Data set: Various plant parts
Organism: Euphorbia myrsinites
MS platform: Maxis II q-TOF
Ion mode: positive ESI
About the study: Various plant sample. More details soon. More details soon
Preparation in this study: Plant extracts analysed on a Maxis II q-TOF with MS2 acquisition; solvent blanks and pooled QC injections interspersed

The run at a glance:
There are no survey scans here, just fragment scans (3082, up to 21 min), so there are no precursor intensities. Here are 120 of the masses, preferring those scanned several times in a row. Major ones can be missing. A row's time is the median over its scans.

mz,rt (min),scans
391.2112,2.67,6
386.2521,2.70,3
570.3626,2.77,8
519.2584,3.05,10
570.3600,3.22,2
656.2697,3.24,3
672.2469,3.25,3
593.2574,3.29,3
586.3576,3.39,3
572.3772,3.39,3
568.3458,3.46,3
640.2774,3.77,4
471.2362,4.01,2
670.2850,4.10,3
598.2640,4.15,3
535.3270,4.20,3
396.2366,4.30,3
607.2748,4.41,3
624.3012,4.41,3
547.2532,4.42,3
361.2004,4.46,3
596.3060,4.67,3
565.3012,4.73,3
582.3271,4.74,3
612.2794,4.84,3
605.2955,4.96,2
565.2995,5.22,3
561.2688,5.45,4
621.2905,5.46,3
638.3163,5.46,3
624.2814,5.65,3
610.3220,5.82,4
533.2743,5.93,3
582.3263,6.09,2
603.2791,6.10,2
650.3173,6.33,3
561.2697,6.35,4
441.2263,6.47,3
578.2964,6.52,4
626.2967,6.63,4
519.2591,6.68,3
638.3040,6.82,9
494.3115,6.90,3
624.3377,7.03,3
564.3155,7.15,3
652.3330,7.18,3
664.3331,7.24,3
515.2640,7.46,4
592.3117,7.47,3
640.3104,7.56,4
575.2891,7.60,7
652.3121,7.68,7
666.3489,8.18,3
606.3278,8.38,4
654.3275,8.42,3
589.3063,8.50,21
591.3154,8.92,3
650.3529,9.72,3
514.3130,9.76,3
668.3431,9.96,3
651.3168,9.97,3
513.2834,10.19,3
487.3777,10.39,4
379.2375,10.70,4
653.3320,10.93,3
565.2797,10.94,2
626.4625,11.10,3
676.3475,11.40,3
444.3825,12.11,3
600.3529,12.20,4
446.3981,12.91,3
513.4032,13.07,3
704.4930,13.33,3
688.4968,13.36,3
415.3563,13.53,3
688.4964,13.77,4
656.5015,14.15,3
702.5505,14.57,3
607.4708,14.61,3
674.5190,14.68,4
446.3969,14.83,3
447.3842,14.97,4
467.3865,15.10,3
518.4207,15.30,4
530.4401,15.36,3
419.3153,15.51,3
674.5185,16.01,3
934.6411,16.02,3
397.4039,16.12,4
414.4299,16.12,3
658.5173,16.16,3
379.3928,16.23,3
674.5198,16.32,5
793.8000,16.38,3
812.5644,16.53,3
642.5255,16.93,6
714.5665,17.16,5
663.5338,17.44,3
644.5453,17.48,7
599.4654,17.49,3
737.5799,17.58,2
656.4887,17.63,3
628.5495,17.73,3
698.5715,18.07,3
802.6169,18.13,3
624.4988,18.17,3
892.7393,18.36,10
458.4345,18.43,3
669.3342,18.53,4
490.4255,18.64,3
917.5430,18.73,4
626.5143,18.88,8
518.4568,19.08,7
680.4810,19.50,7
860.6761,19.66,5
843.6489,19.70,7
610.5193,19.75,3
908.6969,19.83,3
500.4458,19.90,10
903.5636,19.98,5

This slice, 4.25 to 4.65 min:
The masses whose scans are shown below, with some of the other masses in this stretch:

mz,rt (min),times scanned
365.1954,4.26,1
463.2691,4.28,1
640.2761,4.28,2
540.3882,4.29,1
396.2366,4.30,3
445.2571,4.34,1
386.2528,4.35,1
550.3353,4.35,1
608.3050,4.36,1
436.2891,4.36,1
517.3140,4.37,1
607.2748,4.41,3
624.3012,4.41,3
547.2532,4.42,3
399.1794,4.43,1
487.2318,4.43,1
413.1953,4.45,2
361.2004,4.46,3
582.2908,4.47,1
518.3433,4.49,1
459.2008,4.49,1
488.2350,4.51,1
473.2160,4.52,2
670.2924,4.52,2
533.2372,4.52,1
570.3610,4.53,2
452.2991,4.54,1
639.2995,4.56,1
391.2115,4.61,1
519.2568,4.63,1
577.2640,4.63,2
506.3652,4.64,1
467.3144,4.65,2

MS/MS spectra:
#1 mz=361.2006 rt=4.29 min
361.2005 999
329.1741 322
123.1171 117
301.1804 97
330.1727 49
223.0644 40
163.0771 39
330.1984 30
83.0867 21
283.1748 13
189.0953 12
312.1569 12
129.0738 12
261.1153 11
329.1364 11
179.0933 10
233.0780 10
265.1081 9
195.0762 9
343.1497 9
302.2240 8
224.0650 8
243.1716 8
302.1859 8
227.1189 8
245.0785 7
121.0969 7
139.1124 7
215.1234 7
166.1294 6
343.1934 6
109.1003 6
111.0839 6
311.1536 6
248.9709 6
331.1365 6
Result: Ion formula probably C21H29O5+. A better scan would help confirm this.
Annotated peaks: 361.2005 C21H29O5+ precursor; 329.1741 C20H25O4+ (CH4O lost); 123.1171 C9H15+

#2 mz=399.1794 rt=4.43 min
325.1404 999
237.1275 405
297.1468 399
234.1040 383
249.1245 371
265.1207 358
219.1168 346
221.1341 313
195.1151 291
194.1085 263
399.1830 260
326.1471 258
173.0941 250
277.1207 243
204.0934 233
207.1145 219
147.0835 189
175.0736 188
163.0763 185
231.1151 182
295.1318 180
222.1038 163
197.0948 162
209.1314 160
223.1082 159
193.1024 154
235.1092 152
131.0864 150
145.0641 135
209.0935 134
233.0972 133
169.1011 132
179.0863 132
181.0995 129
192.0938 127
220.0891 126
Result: Ion formula probably C23H27O6+.
Annotated peaks: 399.1830 C23H27O6+ precursor; 325.1404 C20H21O4+ (C3H6O2 lost); 297.1468 C19H21O3+; 295.1318 C19H19O3+; 277.1207 C19H17O2+; 265.1207 C18H17O2+; 237.1275 C17H17O+; 234.1040 C17H14O+•; 231.1151 C18H15+; 222.1038 C16H14O+•; 219.1168 C17H15+; 209.1314 C16H17+; 204.0934 C16H12+•; 197.0948 C14H13O+; 195.1151 C15H15+; 194.1085 C15H14+•; 181.0995 C14H13+; 175.0736 C11H11O2+; 169.1011 C13H13+; 145.0641 C10H9O+

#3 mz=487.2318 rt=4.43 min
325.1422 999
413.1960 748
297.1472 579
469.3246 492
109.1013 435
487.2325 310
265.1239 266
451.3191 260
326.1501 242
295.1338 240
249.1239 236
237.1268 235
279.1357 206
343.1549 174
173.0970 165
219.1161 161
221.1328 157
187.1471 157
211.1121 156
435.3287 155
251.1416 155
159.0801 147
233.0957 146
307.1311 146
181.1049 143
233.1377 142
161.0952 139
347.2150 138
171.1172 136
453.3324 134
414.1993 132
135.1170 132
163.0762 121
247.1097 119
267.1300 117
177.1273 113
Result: Ion formula probably C27H35O8+.
Annotated peaks: 487.2325 C27H35O8+ precursor; 413.1960 C24H29O6+ (C3H6O2 lost); 326.1501 C20H22O4+•; 325.1422 C20H21O4+; 307.1311 C20H19O3+; 297.1472 C19H21O3+; 279.1357 C19H19O2+; 251.1416 C18H19O+; 247.1097 C18H15O+; 237.1268 C17H17O+; 233.1377 C11H21O5+; 233.0957 C17H13O+; 221.1328 C17H17+; 219.1161 C17H15+; 187.1471 C14H19+; 177.1273 C12H17O+; 161.0952 C11H13O+; 159.0801 C11H11O+; 135.1170 C10H15+; 109.1013 C8H13+

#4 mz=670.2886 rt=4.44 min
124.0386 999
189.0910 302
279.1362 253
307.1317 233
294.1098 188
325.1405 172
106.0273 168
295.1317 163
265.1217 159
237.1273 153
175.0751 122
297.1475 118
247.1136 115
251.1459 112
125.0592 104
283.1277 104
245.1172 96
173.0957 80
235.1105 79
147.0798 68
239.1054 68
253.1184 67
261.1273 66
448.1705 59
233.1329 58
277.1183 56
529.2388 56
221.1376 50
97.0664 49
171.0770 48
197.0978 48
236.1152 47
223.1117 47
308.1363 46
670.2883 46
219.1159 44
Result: Ion formula probably C35H44NO12+. A better scan would help confirm this.
Annotated peaks: 670.2883 C35H44NO12+ precursor; 529.2388 C29H37O9+; 325.1405 C20H21O4+; 307.1317 C20H19O3+; 297.1475 C19H21O3+; 295.1317 C19H19O3+; 294.1098 C18H16NO3+; 279.1362 C19H19O2+; 265.1217 C18H17O2+; 261.1273 C19H17O+; 245.1172 C15H17O3+; 239.1054 C16H15O2+; 237.1273 C17H17O+; 235.1105 C17H15O+; 223.1117 C16H15O+; 221.1376 C10H21O5+; 219.1159 C17H15+; 189.0910 C12H13O2+; 175.0751 C11H11O2+; 173.0957 C12H13O+; 147.0798 C10H11O+; 125.0592 C7H9O2+

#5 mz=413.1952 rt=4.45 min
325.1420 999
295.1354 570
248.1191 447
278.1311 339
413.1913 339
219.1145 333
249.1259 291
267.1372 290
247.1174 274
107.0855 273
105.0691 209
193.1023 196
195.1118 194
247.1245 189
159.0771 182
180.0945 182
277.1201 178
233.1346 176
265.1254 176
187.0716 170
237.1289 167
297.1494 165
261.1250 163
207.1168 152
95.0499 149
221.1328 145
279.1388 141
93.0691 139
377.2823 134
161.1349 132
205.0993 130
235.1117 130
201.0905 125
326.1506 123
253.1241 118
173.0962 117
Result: Neutral losses: C6H10O4 to 267.1372. By mass alone: 107.0855 C8H11+, 105.0691 C8H9+, 93.0691 C7H9+.

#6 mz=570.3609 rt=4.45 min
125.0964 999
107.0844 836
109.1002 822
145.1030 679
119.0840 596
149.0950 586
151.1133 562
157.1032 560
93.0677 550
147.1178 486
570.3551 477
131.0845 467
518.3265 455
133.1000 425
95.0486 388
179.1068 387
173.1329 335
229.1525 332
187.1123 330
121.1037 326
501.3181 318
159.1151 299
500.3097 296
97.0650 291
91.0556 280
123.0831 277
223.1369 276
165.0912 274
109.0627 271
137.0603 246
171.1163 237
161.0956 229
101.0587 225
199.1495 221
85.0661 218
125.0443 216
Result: Ion formula probably C30H52NO9+. A better scan would help confirm this.

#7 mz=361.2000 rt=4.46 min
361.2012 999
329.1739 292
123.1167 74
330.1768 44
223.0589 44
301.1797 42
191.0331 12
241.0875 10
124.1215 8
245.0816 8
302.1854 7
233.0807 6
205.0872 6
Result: Ion formula probably C21H29O5+.
Annotated peaks: 361.2012 C21H29O5+ precursor; 329.1739 C20H25O4+ (CH4O lost); 301.1797 C19H25O3+ (C2H4O2 lost); 223.0589 C11H11O5+; 123.1167 C9H15+

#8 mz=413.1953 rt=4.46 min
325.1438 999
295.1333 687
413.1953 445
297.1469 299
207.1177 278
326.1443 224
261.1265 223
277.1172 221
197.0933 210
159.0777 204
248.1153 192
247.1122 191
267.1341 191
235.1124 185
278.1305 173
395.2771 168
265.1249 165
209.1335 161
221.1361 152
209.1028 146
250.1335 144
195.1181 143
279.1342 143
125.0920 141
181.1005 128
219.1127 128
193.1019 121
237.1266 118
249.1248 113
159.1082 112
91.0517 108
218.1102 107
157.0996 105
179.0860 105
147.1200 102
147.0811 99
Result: By mass alone: 157.0996 C12H13+.

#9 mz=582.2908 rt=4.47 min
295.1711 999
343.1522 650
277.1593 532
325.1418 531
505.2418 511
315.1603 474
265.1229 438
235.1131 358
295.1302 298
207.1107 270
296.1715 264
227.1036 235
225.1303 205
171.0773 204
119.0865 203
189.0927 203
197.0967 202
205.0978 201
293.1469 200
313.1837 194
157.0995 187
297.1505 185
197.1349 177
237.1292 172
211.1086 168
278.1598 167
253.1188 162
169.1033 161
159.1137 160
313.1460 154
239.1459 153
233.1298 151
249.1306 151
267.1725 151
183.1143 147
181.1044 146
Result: Ion formula probably C29H44NO11+. A better scan would help confirm this.

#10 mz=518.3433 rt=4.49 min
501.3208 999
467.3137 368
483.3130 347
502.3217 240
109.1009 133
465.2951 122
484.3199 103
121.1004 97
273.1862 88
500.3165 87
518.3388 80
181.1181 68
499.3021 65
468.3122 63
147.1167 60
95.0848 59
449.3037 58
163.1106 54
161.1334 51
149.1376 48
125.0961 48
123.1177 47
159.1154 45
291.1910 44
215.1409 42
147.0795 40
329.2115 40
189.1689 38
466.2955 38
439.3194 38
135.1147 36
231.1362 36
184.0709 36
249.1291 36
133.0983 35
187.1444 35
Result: Likely formula C30H44O6 ([M+NH4]+, ion C30H48NO6+). A better scan would help confirm this.
Annotated peaks: 501.3208 C30H45O6+ (NH3 lost); 465.2951 C30H41O4+ (2 H2O + NH3 lost); 215.1409 C15H19O+; 163.1106 C11H15O+; 159.1154 C12H15+; 147.1167 C11H15+; 147.0795 C10H11O+; 125.0961 C8H13O+; 109.1009 C8H13+; 95.0848 C7H11+

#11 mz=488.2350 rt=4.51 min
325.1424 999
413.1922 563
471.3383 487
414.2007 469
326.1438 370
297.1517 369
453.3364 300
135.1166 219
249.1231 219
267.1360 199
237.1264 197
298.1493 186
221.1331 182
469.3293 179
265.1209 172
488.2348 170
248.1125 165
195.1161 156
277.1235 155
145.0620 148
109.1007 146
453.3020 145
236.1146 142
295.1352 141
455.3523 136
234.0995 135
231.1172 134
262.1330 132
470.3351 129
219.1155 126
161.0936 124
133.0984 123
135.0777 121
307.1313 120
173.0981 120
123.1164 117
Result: Ion formula probably C27H35O8+. The selected precursor is its M+1 isotope peak.

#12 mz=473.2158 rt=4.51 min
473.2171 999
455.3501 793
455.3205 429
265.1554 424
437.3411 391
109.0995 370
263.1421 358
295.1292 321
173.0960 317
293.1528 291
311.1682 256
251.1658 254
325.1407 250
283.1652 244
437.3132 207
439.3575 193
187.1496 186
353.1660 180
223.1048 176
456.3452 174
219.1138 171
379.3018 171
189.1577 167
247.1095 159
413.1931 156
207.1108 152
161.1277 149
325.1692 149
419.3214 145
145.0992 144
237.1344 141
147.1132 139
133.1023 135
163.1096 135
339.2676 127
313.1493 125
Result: Ion formula probably C26H33O8+.

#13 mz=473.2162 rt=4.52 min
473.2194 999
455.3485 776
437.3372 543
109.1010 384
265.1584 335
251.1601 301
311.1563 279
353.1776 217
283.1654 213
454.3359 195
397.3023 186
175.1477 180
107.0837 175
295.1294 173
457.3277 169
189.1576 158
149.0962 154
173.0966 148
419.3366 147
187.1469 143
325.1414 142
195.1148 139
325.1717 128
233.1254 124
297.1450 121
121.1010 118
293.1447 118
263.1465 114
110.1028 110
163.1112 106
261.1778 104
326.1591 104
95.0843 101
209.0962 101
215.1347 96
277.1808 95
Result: By mass alone: 163.1112 C11H15O+, 149.0962 C10H13O+, 109.1010 C8H13+, 95.0843 C7H11+.

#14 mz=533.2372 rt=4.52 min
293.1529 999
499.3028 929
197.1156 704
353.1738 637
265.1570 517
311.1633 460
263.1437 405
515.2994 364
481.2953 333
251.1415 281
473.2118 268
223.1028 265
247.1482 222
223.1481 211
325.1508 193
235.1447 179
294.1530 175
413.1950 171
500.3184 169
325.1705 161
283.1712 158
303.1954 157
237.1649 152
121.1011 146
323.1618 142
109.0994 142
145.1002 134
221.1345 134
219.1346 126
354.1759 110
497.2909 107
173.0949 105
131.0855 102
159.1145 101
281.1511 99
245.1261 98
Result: Ion formula probably C28H37O10+.
Annotated peaks: 413.1950 C24H29O6+; 353.1738 C22H25O4+; 323.1618 C21H23O3+; 311.1633 C20H23O3+; 303.1954 C19H27O3+; 293.1529 C20H21O2+; 281.1511 C19H21O2+; 265.1570 C19H21O+; 251.1415 C18H19O+; 247.1482 C19H19+; 223.1481 C17H19+; 197.1156 C11H17O3+; 173.0949 C12H13O+; 145.1002 C11H13+; 131.0855 C10H11+

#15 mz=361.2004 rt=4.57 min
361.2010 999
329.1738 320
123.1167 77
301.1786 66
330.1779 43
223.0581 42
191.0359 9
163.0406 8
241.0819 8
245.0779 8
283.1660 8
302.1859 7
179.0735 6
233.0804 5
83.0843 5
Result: Likely formula C21H28O5 ([M+H]+, ion C21H29O5+).
Annotated peaks: 361.2010 C21H29O5+ precursor; 329.1738 C20H25O4+ (CH4O lost); 301.1786 C19H25O3+ (C2H4O2 lost); 223.0581 C11H11O5+; 123.1167 C9H15+

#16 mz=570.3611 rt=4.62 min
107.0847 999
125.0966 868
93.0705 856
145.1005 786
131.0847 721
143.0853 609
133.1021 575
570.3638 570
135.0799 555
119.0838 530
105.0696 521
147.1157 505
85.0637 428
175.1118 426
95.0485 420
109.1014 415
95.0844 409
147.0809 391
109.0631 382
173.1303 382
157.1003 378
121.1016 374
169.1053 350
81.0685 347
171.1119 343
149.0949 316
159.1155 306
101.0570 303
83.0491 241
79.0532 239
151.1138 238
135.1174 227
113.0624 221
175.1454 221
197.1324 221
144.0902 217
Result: Likely formula C30H48O9 ([M+NH4]+, ion C30H52NO9+).
Annotated peaks: 570.3638 C30H52NO9+ precursor; 197.1324 C15H17+; 175.1118 C12H15O+; 159.1155 C12H15+; 157.1003 C12H13+; 149.0949 C10H13O+; 147.1157 C11H15+; 145.1005 C11H13+; 143.0853 C11H11+; 135.0799 C9H11O+; 131.0847 C10H11+; 109.1014 C8H13+; 107.0847 C8H11+; 105.0696 C8H9+; 95.0844 C7H11+; 95.0485 C6H7O+; 85.0637 C5H9O+; 83.0491 C5H7O+; 79.0532 C6H7+

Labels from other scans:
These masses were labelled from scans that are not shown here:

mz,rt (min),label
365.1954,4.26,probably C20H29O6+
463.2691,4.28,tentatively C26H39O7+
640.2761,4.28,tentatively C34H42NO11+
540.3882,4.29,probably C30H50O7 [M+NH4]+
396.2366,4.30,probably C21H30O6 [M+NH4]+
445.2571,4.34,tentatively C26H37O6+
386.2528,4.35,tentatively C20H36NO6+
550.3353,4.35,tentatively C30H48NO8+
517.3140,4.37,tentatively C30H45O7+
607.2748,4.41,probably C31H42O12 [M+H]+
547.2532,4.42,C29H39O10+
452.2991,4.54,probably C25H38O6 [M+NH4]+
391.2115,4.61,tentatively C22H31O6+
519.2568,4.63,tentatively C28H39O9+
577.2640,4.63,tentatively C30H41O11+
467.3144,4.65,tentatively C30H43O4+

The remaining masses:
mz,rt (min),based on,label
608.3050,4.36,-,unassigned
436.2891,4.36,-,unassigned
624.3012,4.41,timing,probably [M+NH4]+ of the molecule that gives 607.2748 (C31H42O12)
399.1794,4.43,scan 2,tentatively C23H27O6+
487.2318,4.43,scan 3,tentatively C27H35O8+
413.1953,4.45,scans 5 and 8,unassigned
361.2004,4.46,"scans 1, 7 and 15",probably C21H28O5 [M+H]+
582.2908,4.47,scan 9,tentatively C29H44NO11+
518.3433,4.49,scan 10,probably C30H44O6 [M+NH4]+
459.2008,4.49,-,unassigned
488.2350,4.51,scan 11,perhaps an isotope peak of C27H35O8+
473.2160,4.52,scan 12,tentatively C26H33O8+
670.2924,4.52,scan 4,tentatively C35H44NO12+
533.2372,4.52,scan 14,tentatively C28H37O10+
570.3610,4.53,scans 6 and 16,probably C30H48O9 [M+NH4]+
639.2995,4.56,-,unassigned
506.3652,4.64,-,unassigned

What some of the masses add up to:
- At 4.41 min, 2 masses probably come from one molecule, C31H42O12: 607.2748 [M+H]+ and 624.3012 [M+NH4]+.